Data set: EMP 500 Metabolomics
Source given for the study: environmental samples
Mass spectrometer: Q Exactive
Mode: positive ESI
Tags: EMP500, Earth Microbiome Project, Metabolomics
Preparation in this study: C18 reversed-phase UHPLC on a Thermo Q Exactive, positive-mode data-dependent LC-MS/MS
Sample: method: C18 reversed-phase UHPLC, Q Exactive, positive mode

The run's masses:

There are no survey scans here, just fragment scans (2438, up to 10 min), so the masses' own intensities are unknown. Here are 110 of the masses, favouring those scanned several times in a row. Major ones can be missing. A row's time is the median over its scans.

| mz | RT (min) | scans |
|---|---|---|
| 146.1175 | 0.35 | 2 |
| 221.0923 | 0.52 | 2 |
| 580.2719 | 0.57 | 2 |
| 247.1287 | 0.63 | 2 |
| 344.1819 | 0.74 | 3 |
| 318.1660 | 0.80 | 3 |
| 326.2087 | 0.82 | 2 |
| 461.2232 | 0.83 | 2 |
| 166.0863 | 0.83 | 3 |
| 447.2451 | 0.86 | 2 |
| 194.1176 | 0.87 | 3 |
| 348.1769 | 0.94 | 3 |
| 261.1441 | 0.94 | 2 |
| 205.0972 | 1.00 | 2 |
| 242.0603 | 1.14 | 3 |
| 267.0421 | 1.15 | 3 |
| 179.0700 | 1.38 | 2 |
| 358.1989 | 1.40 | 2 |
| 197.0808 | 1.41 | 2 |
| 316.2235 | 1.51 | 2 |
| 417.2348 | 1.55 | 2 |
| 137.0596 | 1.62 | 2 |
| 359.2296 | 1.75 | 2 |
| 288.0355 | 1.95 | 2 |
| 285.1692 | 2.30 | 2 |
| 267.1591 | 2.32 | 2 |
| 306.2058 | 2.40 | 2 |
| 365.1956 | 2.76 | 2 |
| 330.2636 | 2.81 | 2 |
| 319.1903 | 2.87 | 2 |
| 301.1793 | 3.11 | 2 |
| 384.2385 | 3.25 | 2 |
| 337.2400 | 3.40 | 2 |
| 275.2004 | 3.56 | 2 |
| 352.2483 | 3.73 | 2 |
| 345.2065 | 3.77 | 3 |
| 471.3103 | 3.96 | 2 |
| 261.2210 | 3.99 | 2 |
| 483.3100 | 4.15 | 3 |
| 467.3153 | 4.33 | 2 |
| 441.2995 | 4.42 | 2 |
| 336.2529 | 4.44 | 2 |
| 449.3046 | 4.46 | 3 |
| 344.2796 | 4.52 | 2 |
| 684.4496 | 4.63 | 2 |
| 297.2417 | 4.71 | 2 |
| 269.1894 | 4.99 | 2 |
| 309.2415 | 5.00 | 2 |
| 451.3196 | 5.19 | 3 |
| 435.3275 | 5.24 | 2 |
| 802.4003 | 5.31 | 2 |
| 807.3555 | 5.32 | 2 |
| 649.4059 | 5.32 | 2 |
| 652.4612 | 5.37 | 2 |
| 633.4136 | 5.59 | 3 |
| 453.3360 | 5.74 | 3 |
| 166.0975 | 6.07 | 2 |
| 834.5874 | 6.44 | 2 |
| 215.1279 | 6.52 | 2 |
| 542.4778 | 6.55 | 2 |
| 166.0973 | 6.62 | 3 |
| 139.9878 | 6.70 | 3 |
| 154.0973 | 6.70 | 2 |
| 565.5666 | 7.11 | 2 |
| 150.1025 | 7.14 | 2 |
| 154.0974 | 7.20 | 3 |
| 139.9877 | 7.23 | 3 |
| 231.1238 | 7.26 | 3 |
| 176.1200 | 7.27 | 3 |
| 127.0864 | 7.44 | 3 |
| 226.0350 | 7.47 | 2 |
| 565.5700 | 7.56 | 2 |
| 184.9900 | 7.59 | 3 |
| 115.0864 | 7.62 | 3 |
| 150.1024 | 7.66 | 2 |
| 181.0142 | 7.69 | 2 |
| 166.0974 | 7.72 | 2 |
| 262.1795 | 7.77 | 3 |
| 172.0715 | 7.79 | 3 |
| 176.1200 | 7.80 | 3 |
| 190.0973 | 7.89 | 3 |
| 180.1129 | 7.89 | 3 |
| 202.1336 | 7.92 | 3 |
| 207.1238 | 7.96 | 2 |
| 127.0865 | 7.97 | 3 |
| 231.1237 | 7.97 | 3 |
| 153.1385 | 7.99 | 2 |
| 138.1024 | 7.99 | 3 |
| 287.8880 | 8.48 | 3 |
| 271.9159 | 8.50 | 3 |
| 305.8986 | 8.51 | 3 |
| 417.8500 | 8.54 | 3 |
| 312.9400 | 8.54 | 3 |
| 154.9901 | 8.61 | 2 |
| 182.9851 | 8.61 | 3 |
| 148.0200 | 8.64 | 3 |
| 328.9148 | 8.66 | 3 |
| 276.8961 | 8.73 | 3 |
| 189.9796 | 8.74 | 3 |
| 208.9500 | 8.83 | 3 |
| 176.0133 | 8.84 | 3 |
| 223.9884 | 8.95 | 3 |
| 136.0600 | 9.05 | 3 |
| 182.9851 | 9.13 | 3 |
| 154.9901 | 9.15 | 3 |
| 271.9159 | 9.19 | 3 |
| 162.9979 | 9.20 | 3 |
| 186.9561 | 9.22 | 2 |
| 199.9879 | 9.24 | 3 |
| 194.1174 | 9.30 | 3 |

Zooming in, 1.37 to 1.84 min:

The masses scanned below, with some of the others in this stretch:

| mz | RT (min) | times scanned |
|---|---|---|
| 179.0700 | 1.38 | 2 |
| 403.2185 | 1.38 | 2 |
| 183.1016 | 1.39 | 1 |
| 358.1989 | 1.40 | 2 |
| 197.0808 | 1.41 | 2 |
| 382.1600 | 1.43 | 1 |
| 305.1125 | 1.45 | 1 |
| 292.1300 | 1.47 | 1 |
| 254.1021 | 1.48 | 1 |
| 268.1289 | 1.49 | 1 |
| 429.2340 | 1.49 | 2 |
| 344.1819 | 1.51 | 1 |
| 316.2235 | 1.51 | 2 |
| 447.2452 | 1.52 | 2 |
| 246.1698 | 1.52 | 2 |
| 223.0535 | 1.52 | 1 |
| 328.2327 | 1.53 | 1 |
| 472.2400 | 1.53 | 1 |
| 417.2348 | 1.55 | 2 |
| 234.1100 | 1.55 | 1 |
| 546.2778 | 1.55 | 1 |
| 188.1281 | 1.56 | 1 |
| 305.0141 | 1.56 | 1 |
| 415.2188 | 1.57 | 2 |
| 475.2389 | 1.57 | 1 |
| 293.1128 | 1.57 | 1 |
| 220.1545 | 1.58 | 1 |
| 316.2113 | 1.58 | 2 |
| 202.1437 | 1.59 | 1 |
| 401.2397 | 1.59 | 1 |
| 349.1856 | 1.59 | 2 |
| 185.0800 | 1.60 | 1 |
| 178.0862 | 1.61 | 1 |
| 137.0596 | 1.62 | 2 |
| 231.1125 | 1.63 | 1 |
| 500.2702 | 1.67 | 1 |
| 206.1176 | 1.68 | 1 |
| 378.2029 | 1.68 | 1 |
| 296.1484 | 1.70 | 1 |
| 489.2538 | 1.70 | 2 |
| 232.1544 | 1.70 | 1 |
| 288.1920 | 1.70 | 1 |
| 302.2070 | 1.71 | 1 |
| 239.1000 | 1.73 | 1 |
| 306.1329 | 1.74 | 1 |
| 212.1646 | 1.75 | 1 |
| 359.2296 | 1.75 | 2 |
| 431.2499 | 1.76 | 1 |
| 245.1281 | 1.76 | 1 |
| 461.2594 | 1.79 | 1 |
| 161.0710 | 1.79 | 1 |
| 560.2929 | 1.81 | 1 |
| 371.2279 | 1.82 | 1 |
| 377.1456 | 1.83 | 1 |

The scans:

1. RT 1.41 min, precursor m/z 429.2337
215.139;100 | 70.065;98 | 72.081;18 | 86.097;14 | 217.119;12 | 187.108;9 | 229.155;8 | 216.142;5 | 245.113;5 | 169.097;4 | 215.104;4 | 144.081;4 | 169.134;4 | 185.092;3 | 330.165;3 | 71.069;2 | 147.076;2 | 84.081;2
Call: Likely formula C19H32N4O7 ([M+H]+, ion C19H33N4O7+). Estimated probability 0.98. Class: Polypeptides.
Annotated peaks: m/z 70.065 C4H8N+; m/z 72.081 C4H10N+; m/z 86.097 C5H12N+; m/z 169.097 C8H13N2O2+; m/z 187.108 C8H15N2O3+; m/z 215.139 C10H19N2O3+; m/z 217.119 C9H17N2O4+; m/z 229.155 C11H21N2O3+; m/z 245.113 C10H17N2O5+
Candidates for C19H32N4O7 [M+H]+, with the chance of each: CC(C)C(N)C(=O)NC(CC(=O)O)C(=O)N1CCCC1C(=O)NC(C(=O)O)C(C)C (in silico), p=0.22; none of these, p=0.78

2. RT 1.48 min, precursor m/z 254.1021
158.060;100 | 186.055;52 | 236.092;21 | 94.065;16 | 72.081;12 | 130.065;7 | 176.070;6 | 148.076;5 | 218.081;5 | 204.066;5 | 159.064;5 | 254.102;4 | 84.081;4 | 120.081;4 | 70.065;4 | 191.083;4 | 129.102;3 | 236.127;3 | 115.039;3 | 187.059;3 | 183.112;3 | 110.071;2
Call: Likely formula C12H15NO5 ([M+H]+, ion C12H16NO5+). Estimated probability 0.88.
Annotated peaks: m/z 72.081 C4H10N+; m/z 84.081 C5H10N+; m/z 94.065 C6H8N+; m/z 120.081 C8H10N+; m/z 130.065 C9H8N+; m/z 148.076 C9H10NO+; m/z 158.060 C10H8NO+; m/z 176.070 C10H10NO2+; m/z 186.055 C11H8NO2+; m/z 204.066 C11H10NO3+; m/z 218.081 C12H12NO3+; m/z 236.092 C12H14NO4+; m/z 254.102 C12H16NO5+ (precursor)

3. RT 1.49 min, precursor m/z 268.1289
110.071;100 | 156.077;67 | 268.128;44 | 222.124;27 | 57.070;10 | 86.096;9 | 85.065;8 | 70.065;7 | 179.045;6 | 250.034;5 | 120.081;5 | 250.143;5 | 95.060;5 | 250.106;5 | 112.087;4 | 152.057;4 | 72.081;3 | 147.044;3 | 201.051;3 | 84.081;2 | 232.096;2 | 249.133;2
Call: Likely formula C12H17N3O4 ([M+H]+, ion C12H18N3O4+). Estimated probability 0.94. Class: Carboxylic acids and derivatives.
Annotated peaks: m/z 57.070 C4H9+; m/z 70.065 C4H8N+; m/z 85.065 C5H9O+; m/z 86.096 C5H12N+; m/z 95.060 C5H7N2+; m/z 110.071 C5H8N3+; m/z 112.087 C5H10N3+; m/z 120.081 C8H10N+; m/z 156.077 C6H10N3O2+; m/z 179.045 C8H7N2O3+; m/z 222.124 C11H16N3O2+; m/z 268.128 C12H18N3O4+ (precursor)

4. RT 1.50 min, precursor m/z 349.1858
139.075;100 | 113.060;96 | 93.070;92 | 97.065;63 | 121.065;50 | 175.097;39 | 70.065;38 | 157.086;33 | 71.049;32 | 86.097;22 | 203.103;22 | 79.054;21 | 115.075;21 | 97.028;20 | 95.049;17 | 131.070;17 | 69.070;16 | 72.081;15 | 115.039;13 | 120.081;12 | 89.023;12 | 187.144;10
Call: Formula candidates: C17H25N4O4+, score 0.15. Low-mass fragments fit 157.086 C8H13O3+, 120.081 C8H10N+, 115.039 C5H7O3+, 93.070 C7H9+, 89.023 C3H5O3+, 86.097 C5H12N+, 79.054 C6H7+, 72.081 C4H10N+, 71.049 C4H7O+, 70.065 C4H8N+, 69.070 C5H9+. Commonly read as 86.097 (leucine or isoleucine immonium), 70.065 (proline immonium), though other structures fit.

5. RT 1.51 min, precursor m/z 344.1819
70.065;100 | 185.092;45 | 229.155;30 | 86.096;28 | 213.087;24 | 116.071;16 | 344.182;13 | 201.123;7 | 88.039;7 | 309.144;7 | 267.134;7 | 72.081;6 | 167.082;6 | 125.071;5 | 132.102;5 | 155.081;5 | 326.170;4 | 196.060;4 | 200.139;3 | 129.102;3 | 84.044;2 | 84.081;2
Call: Tentatively Asp-Pro-Ile, CCC(C)C(NC(=O)C1CCCN1C(=O)C(N)CC(=O)O)C(=O)O or a related isomer (C15H25N3O6, [M+H]+). Estimated probability 0.52.
Annotated peaks: m/z 70.065 C4H8N+; m/z 72.081 C4H10N+; m/z 86.096 C5H12N+; m/z 88.039 C3H6NO2+; m/z 116.071 C5H10NO2+; m/z 125.071 C6H9N2O+; m/z 132.102 C6H14NO2+; m/z 155.081 C7H11N2O2+; m/z 167.082 C8H11N2O2+; m/z 185.092 C8H13N2O3+; m/z 201.123 C9H17N2O3+; m/z 213.087 C9H13N2O4+; m/z 229.155 C11H21N2O3+; m/z 267.134 C13H19N2O4+; m/z 309.144 C15H21N2O5+; m/z 326.170 C15H24N3O5+; m/z 344.182 C15H26N3O6+ (precursor)
Candidates for C15H25N3O6 [M+H]+, with the chance of each: Asp-Pro-Ile, CCC(C)C(NC(=O)C1CCCN1C(=O)C(N)CC(=O)O)C(=O)O, p=0.24; Asp-Pro-Leu, CC(C)CC(NC(=O)C1CCCN1C(=O)C(N)CC(=O)O)C(=O)O, p=0.16; none of these, p=0.60

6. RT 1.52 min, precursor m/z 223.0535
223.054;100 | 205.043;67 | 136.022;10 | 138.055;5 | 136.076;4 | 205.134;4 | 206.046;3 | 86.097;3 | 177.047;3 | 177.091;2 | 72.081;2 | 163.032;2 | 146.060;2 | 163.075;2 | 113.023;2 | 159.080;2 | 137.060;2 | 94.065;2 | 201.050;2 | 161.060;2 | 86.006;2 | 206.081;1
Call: The ion is C10H11N2O2S+. Estimated probability 0.98.
Annotated peaks: m/z 136.022 C7H6NS+; m/z 136.076 C8H10NO+; m/z 138.055 C7H8NO2+; m/z 205.043 C10H9N2OS+; m/z 223.054 C10H11N2O2S+ (precursor)

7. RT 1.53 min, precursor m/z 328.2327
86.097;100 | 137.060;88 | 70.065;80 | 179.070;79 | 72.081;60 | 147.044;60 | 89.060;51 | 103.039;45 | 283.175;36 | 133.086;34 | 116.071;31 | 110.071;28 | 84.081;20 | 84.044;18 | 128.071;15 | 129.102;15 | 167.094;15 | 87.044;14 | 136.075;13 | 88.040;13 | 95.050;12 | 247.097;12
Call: The ion is C14H34NO7+. Estimated probability 0.93. Class: Organooxygen compounds. A better scan would help confirm this.
Annotated peaks: m/z 87.044 C4H7O2+; m/z 89.060 C4H9O2+; m/z 95.050 C6H7O+; m/z 103.039 C4H7O3+; m/z 137.060 C8H9O2+; m/z 167.094 C9H13NO2+•; m/z 283.175 C12H27O7+

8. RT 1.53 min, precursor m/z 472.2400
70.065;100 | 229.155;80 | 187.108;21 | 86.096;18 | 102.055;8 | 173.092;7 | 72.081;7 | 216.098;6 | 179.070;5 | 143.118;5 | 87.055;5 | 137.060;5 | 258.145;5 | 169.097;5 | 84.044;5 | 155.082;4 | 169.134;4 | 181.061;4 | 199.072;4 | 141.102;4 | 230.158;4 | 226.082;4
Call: Likely formula C20H33N5O8 ([M+H]+, ion C20H34N5O8+). Estimated probability 0.96.
Annotated peaks: m/z 70.065 C4H8N+; m/z 72.081 C4H10N+; m/z 84.044 C4H6NO+; m/z 86.096 C5H12N+; m/z 87.055 C3H7N2O+; m/z 102.055 C4H8NO2+; m/z 137.060 C8H9O2+; m/z 141.102 C7H13N2O+; m/z 143.118 C7H15N2O+; m/z 155.082 C7H11N2O2+; m/z 169.097 C8H13N2O2+; m/z 169.134 C9H17N2O+; m/z 173.092 C7H13N2O3+; m/z 179.070 C10H11O3+; m/z 181.061 C8H9N2O3+; m/z 187.108 C8H15N2O3+; m/z 199.072 C8H11N2O4+; m/z 216.098 C8H14N3O4+; m/z 229.155 C11H21N2O3+; m/z 258.145 C11H20N3O4+

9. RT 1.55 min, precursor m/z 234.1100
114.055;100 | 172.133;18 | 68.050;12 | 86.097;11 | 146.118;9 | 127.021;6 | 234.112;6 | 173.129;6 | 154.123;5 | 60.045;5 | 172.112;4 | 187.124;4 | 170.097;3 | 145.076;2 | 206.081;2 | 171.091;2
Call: Likely formula C11H17NO3 ([M+Na]+, ion C11H17NNaO3+). Estimated probability 0.83. Class: Carboxylic acids and derivatives. This ion alone may not settle the call.
Annotated peaks: m/z 60.045 C2H6NO+; m/z 68.050 C4H6N+; m/z 86.097 C5H12N+; m/z 114.055 C5H8NO2+; m/z 146.118 C7H16NO2+; m/z 154.123 C9H16NO+; m/z 234.112 C11H17NNaO3+ (precursor)

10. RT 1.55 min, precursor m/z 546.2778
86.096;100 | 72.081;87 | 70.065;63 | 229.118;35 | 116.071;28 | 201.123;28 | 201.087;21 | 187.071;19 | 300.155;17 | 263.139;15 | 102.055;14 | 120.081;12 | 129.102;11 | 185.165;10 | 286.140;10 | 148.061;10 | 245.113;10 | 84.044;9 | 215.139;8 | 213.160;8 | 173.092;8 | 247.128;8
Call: Likely formula C23H39N5O10 ([M+H]+, ion C23H40N5O10+). Estimated probability 0.97.
Annotated peaks: m/z 70.065 C4H8N+; m/z 72.081 C4H10N+; m/z 84.044 C4H6NO+; m/z 86.096 C5H12N+; m/z 102.055 C4H8NO2+; m/z 116.071 C5H10NO2+; m/z 120.081 C8H10N+; m/z 129.102 C6H13N2O+; m/z 148.061 C5H10NO4+; m/z 173.092 C7H13N2O3+; m/z 185.165 C10H21N2O+; m/z 187.071 C7H11N2O4+; m/z 201.087 C8H13N2O4+; m/z 201.123 C9H17N2O3+; m/z 213.160 C11H21N2O2+; m/z 215.139 C10H19N2O3+; m/z 229.118 C10H17N2O4+; m/z 245.113 C10H17N2O5+; m/z 247.128 C10H19N2O5+; m/z 263.139 C14H19N2O3+; m/z 286.140 C12H20N3O5+; m/z 300.155 C13H22N3O5+

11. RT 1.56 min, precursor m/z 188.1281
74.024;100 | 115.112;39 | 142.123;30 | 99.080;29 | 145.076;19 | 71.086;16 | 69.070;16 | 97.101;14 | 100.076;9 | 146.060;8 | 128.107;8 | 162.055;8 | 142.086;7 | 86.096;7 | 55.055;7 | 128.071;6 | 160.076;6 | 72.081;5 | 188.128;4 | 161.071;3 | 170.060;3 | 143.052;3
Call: Tentatively 2-amino-4-oxononanoic acid, CCCCCC(=O)CC(N)C(=O)O (C9H17NO3, [M+H]+). Estimated probability 0.66. Class: Carboxylic acids and derivatives.
Annotated peaks: m/z 55.055 C4H7+; m/z 69.070 C5H9+; m/z 71.086 C5H11+; m/z 72.081 C4H10N+; m/z 74.024 C2H4NO2+; m/z 86.096 C5H12N+; m/z 97.101 C7H13+; m/z 99.080 C6H11O+; m/z 100.076 C5H10NO+; m/z 115.112 C7H15O+; m/z 128.071 C6H10NO2+; m/z 128.107 C7H14NO+; m/z 142.086 C7H12NO2+; m/z 142.123 C8H16NO+; m/z 188.128 C9H18NO3+ (precursor)
Candidates for C9H17NO3 [M+H]+, with the chance of each: 2-amino-4-oxononanoic acid, CCCCCC(=O)CC(N)C(=O)O, p=0.66; none of these, p=0.34

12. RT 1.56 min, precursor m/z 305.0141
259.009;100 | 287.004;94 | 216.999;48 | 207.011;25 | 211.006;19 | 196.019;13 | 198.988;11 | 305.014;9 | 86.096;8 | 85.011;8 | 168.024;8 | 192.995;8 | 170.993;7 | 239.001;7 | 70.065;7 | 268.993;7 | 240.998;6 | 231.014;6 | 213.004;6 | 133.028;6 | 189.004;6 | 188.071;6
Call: Formula candidates: C11H13O6S2+, score 0.79. The first would be C11H12O6S2 as [M+H]+. Under C11H13O6S2+: peaks explained: 287.004 C11H11O5S2+, 268.993 C11H9O4S2+, 259.009 C10H11O4S2+, 240.998 C10H9O3S2+, 239.001 C10H7O5S+, 231.014 C9H11O3S2+, 216.999 C8H9O3S2+, 213.004 C9H9O2S2+, 211.006 C9H7O4S+, 207.011 C10H7O3S+, 198.988 C8H7O2S2+, 192.995 C9H5O3S+, 189.004 C7H9O2S2+, 133.028 C8H5O2+, 85.011 C4H5S+. Neutral losses: H2O to 287.004, CH2O2 to 259.009.

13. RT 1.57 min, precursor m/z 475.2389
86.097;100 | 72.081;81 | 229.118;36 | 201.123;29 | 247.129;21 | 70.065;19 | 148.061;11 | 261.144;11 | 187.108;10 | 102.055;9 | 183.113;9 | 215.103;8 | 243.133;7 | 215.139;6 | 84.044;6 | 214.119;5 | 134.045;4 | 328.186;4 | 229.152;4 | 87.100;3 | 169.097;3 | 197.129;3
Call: Likely formula C20H34N4O9 ([M+H]+, ion C20H35N4O9+). Estimated probability 0.96. Class: Polypeptides.
Annotated peaks: m/z 70.065 C4H8N+; m/z 72.081 C4H10N+; m/z 84.044 C4H6NO+; m/z 86.097 C5H12N+; m/z 102.055 C4H8NO2+; m/z 134.045 C4H8NO4+; m/z 148.061 C5H10NO4+; m/z 183.113 C9H15N2O2+; m/z 187.108 C8H15N2O3+; m/z 201.123 C9H17N2O3+; m/z 214.119 C9H16N3O3+; m/z 215.103 C9H15N2O4+; m/z 215.139 C10H19N2O3+; m/z 229.118 C10H17N2O4+; m/z 243.133 C11H19N2O4+; m/z 247.129 C10H19N2O5+; m/z 261.144 C11H21N2O5+; m/z 328.186 C15H26N3O5+

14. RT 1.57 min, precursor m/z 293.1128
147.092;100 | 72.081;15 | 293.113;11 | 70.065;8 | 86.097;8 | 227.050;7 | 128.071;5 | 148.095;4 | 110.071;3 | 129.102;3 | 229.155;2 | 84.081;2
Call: Best ion formula, uncertain: C14H17N2O5+. Estimated probability 0.59.
Annotated peaks: m/z 70.065 C4H8N+; m/z 72.081 C4H10N+; m/z 86.097 C5H12N+; m/z 128.071 C6H10NO2+; m/z 147.092 C9H11N2+; m/z 293.113 C14H17N2O5+ (precursor)

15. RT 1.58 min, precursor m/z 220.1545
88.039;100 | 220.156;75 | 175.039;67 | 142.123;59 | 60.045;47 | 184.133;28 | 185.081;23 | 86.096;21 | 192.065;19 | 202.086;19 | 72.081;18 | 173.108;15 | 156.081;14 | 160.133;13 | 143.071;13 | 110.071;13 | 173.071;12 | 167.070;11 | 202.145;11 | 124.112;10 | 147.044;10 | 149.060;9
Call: Likely formula C10H21NO4 ([M+H]+, ion C10H22NO4+). Estimated probability 0.90. Class: Carboxylic acids and derivatives.
Annotated peaks: m/z 60.045 C2H6NO+; m/z 72.081 C4H10N+; m/z 86.096 C5H12N+; m/z 88.039 C3H6NO2+; m/z 124.112 C8H14N+; m/z 142.123 C8H16NO+; m/z 143.071 C7H11O3+; m/z 160.133 C8H18NO2+; m/z 184.133 C10H18NO2+; m/z 202.145 C10H20NO3+; m/z 220.156 C10H22NO4+ (precursor)
Candidates for C10H21NO4 [M+H]+, with the chance of each: Miglustat, CCCCN1CC(O)C(O)C(O)C1CO, p=0.26; 2-(hydroxymethyl)-5-(1-hydroxypentyl)pyrrolidine-3,4-diol, CCCCC(O)C1NC(CO)C(O)C1O, p=0.04; none of these, p=0.70

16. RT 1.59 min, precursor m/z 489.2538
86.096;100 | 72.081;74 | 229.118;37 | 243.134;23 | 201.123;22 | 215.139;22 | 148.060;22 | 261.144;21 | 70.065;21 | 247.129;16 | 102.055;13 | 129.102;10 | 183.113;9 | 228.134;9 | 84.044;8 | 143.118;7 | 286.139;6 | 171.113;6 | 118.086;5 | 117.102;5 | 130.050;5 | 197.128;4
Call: Likely formula C21H36N4O9 ([M+H]+, ion C21H37N4O9+). Estimated probability 0.89. Class: Polypeptides.
Annotated peaks: m/z 70.065 C4H8N+; m/z 72.081 C4H10N+; m/z 84.044 C4H6NO+; m/z 86.096 C5H12N+; m/z 102.055 C4H8NO2+; m/z 117.102 C5H13N2O+; m/z 118.086 C5H12NO2+; m/z 129.102 C6H13N2O+; m/z 130.050 C5H8NO3+; m/z 143.118 C7H15N2O+; m/z 148.060 C5H10NO4+; m/z 171.113 C8H15N2O2+; m/z 183.113 C9H15N2O2+; m/z 197.128 C10H17N2O2+; m/z 201.123 C9H17N2O3+; m/z 215.139 C10H19N2O3+; m/z 228.134 C10H18N3O3+; m/z 229.118 C10H17N2O4+; m/z 243.134 C11H19N2O4+; m/z 247.129 C10H19N2O5+; m/z 261.144 C11H21N2O5+; m/z 286.139 C12H20N3O5+

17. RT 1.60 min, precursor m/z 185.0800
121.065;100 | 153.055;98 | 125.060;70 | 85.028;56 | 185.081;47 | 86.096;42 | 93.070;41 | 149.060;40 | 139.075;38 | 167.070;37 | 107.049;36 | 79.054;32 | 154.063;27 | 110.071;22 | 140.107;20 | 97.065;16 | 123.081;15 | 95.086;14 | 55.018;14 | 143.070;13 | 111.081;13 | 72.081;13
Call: Neutral losses: CH4O to 153.055, 2 H2O to 149.060, C2H4O2 to 125.060, CH2O2 + H2O to 121.065. Low-mass fragments fit 111.081 C7H11O+, 95.086 C7H11+, 93.070 C7H9+, 85.028 C4H5O2+, 79.054 C6H7+, 55.018 C3H3O+.

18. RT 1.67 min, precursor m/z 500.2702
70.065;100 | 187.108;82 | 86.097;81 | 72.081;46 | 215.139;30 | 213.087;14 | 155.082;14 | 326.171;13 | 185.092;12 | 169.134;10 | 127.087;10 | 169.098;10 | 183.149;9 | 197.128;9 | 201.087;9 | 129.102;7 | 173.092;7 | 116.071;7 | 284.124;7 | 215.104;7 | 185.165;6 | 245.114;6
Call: Best ion formula, uncertain: C22H38N5O8+. Estimated probability 0.54.
Annotated peaks: m/z 70.065 C4H8N+; m/z 72.081 C4H10N+; m/z 86.097 C5H12N+; m/z 116.071 C5H10NO2+; m/z 127.087 C6H11N2O+; m/z 129.102 C6H13N2O+; m/z 155.082 C7H11N2O2+; m/z 169.098 C8H13N2O2+; m/z 169.134 C9H17N2O+; m/z 173.092 C7H13N2O3+; m/z 183.149 C10H19N2O+; m/z 185.092 C8H13N2O3+; m/z 185.165 C10H21N2O+; m/z 187.108 C8H15N2O3+; m/z 197.128 C10H17N2O2+; m/z 201.087 C8H13N2O4+; m/z 213.087 C9H13N2O4+; m/z 215.139 C10H19N2O3+; m/z 245.114 C10H17N2O5+; m/z 284.124 C12H18N3O5+; m/z 326.171 C15H24N3O5+

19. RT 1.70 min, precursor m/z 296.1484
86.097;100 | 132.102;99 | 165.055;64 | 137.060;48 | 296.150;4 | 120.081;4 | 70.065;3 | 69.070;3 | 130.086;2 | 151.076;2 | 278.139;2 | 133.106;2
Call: Level 3: related to FA 9:4 amide of leucine, with +O2 (+31.9898 Da). So [M+H]+ of C15H21NO5. Likely change: two more oxygens. The link is tentative.
Annotated peaks: m/z 69.070 C5H9+; m/z 86.097 C5H12N+; m/z 132.102 C6H14NO2+; m/z 137.060 C8H9O2+; m/z 165.055 C9H9O3+; m/z 278.139 C15H20NO4+; m/z 296.150 C15H22NO5+ (precursor)

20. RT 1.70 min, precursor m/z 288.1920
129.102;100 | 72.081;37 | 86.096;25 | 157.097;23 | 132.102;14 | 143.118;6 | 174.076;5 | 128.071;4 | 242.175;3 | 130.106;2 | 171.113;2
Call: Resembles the [M+H]+ spectrum of ValylIsoleucine (CCC(C)C(NC(=O)C(N)C(C)C)C(=O)O, m/z 231.1703); the precursor differs by +C2H3NO. That gives C13H25N3O4 ([M+H]+). The formula is firmer than the structure.
Annotated peaks: m/z 72.081 C4H10N+; m/z 86.096 C5H12N+; m/z 129.102 C6H13N2O+; m/z 132.102 C6H14NO2+; m/z 143.118 C7H15N2O+

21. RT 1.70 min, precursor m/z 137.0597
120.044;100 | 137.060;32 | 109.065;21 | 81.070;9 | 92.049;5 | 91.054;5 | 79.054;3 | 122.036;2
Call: Likely formula C8H8O2 ([M+H]+, ion C8H9O2+). Some main peaks are unassigned, so the spectrum may be mixed.

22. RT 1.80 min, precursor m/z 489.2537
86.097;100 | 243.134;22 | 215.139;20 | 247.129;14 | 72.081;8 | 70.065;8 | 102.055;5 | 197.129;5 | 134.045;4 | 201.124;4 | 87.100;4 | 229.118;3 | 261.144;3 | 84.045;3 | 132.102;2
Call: The ion is C21H37N4O9+. Estimated probability 0.91. Class: Polypeptides.
Annotated peaks: m/z 70.065 C4H8N+; m/z 72.081 C4H10N+; m/z 86.097 C5H12N+; m/z 102.055 C4H8NO2+; m/z 134.045 C4H8NO4+; m/z 197.129 C10H17N2O2+; m/z 215.139 C10H19N2O3+; m/z 243.134 C11H19N2O4+; m/z 247.129 C10H19N2O5+

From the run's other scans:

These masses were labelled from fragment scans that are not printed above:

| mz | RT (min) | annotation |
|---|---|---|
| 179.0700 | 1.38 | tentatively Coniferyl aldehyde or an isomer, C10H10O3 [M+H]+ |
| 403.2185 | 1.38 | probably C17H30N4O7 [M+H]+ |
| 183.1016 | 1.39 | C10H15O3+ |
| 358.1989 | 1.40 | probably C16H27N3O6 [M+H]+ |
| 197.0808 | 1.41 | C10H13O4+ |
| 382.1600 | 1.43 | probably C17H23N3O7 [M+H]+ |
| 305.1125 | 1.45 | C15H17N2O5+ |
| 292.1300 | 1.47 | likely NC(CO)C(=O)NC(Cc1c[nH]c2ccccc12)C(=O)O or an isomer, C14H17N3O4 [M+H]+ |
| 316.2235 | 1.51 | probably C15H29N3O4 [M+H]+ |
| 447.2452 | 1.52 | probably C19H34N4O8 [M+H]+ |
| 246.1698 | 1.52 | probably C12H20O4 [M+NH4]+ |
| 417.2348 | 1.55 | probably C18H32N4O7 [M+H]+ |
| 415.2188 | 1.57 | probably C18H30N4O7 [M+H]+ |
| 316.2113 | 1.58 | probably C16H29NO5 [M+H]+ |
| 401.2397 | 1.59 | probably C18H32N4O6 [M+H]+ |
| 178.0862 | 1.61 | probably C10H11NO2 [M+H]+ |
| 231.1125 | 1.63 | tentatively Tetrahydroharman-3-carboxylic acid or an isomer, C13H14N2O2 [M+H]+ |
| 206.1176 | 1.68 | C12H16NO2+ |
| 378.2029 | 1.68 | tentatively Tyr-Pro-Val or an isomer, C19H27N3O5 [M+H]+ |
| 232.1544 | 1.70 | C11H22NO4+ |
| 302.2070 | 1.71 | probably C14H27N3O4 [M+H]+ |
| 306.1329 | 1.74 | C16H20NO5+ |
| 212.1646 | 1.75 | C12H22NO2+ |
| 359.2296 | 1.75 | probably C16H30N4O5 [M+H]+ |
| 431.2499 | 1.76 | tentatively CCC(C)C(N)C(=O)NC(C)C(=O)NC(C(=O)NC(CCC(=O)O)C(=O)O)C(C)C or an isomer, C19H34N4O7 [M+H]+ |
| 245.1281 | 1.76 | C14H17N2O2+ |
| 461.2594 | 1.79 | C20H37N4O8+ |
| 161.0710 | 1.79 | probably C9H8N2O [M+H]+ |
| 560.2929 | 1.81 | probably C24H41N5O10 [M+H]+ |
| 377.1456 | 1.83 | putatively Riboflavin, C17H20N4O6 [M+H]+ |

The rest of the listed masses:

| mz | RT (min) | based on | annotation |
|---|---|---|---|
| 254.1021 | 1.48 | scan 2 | probably C12H15NO5 [M+H]+ |
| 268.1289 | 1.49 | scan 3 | probably C12H17N3O4 [M+H]+ |
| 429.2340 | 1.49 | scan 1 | probably C19H32N4O7 [M+H]+ |
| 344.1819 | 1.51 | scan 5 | tentatively Asp-Pro-Ile or an isomer, C15H25N3O6 [M+H]+ |
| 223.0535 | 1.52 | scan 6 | C10H11N2O2S+ |
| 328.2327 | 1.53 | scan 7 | probably C14H34NO7+ |
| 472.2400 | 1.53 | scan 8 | probably C20H33N5O8 [M+H]+ |
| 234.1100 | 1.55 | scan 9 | probably C11H17NO3 [M+Na]+ |
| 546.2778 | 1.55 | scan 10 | probably C23H39N5O10 [M+H]+ |
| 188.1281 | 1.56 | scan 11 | tentatively 2-amino-4-oxononanoic acid, C9H17NO3 [M+H]+ |
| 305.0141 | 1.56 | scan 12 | unknown |
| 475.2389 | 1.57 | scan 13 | probably C20H34N4O9 [M+H]+ |
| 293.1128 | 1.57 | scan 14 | tentatively C14H17N2O5+ |
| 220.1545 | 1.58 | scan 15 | probably C10H21NO4 [M+H]+ |
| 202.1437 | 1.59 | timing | probably [M+H-H2O]+ of the molecule that gives 220.1545 (C10H21NO4) |
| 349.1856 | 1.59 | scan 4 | unknown |
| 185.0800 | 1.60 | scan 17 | unknown |
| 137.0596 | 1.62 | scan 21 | probably C8H8O2 [M+H]+ (the spectrum may be mixed) |
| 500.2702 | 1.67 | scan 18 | tentatively C22H38N5O8+ |
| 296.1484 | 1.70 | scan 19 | probably C15H21NO5 [M+H]+ |
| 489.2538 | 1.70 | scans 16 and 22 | probably C21H36N4O9 [M+H]+ |
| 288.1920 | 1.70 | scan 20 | probably C13H25N3O4 [M+H]+ |
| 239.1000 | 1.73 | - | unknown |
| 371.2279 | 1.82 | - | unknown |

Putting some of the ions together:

- At 1.58 min, 2 masses probably come from one molecule, C10H21NO4: 220.1545 [M+H]+ and 202.1437 [M+H-H2O]+.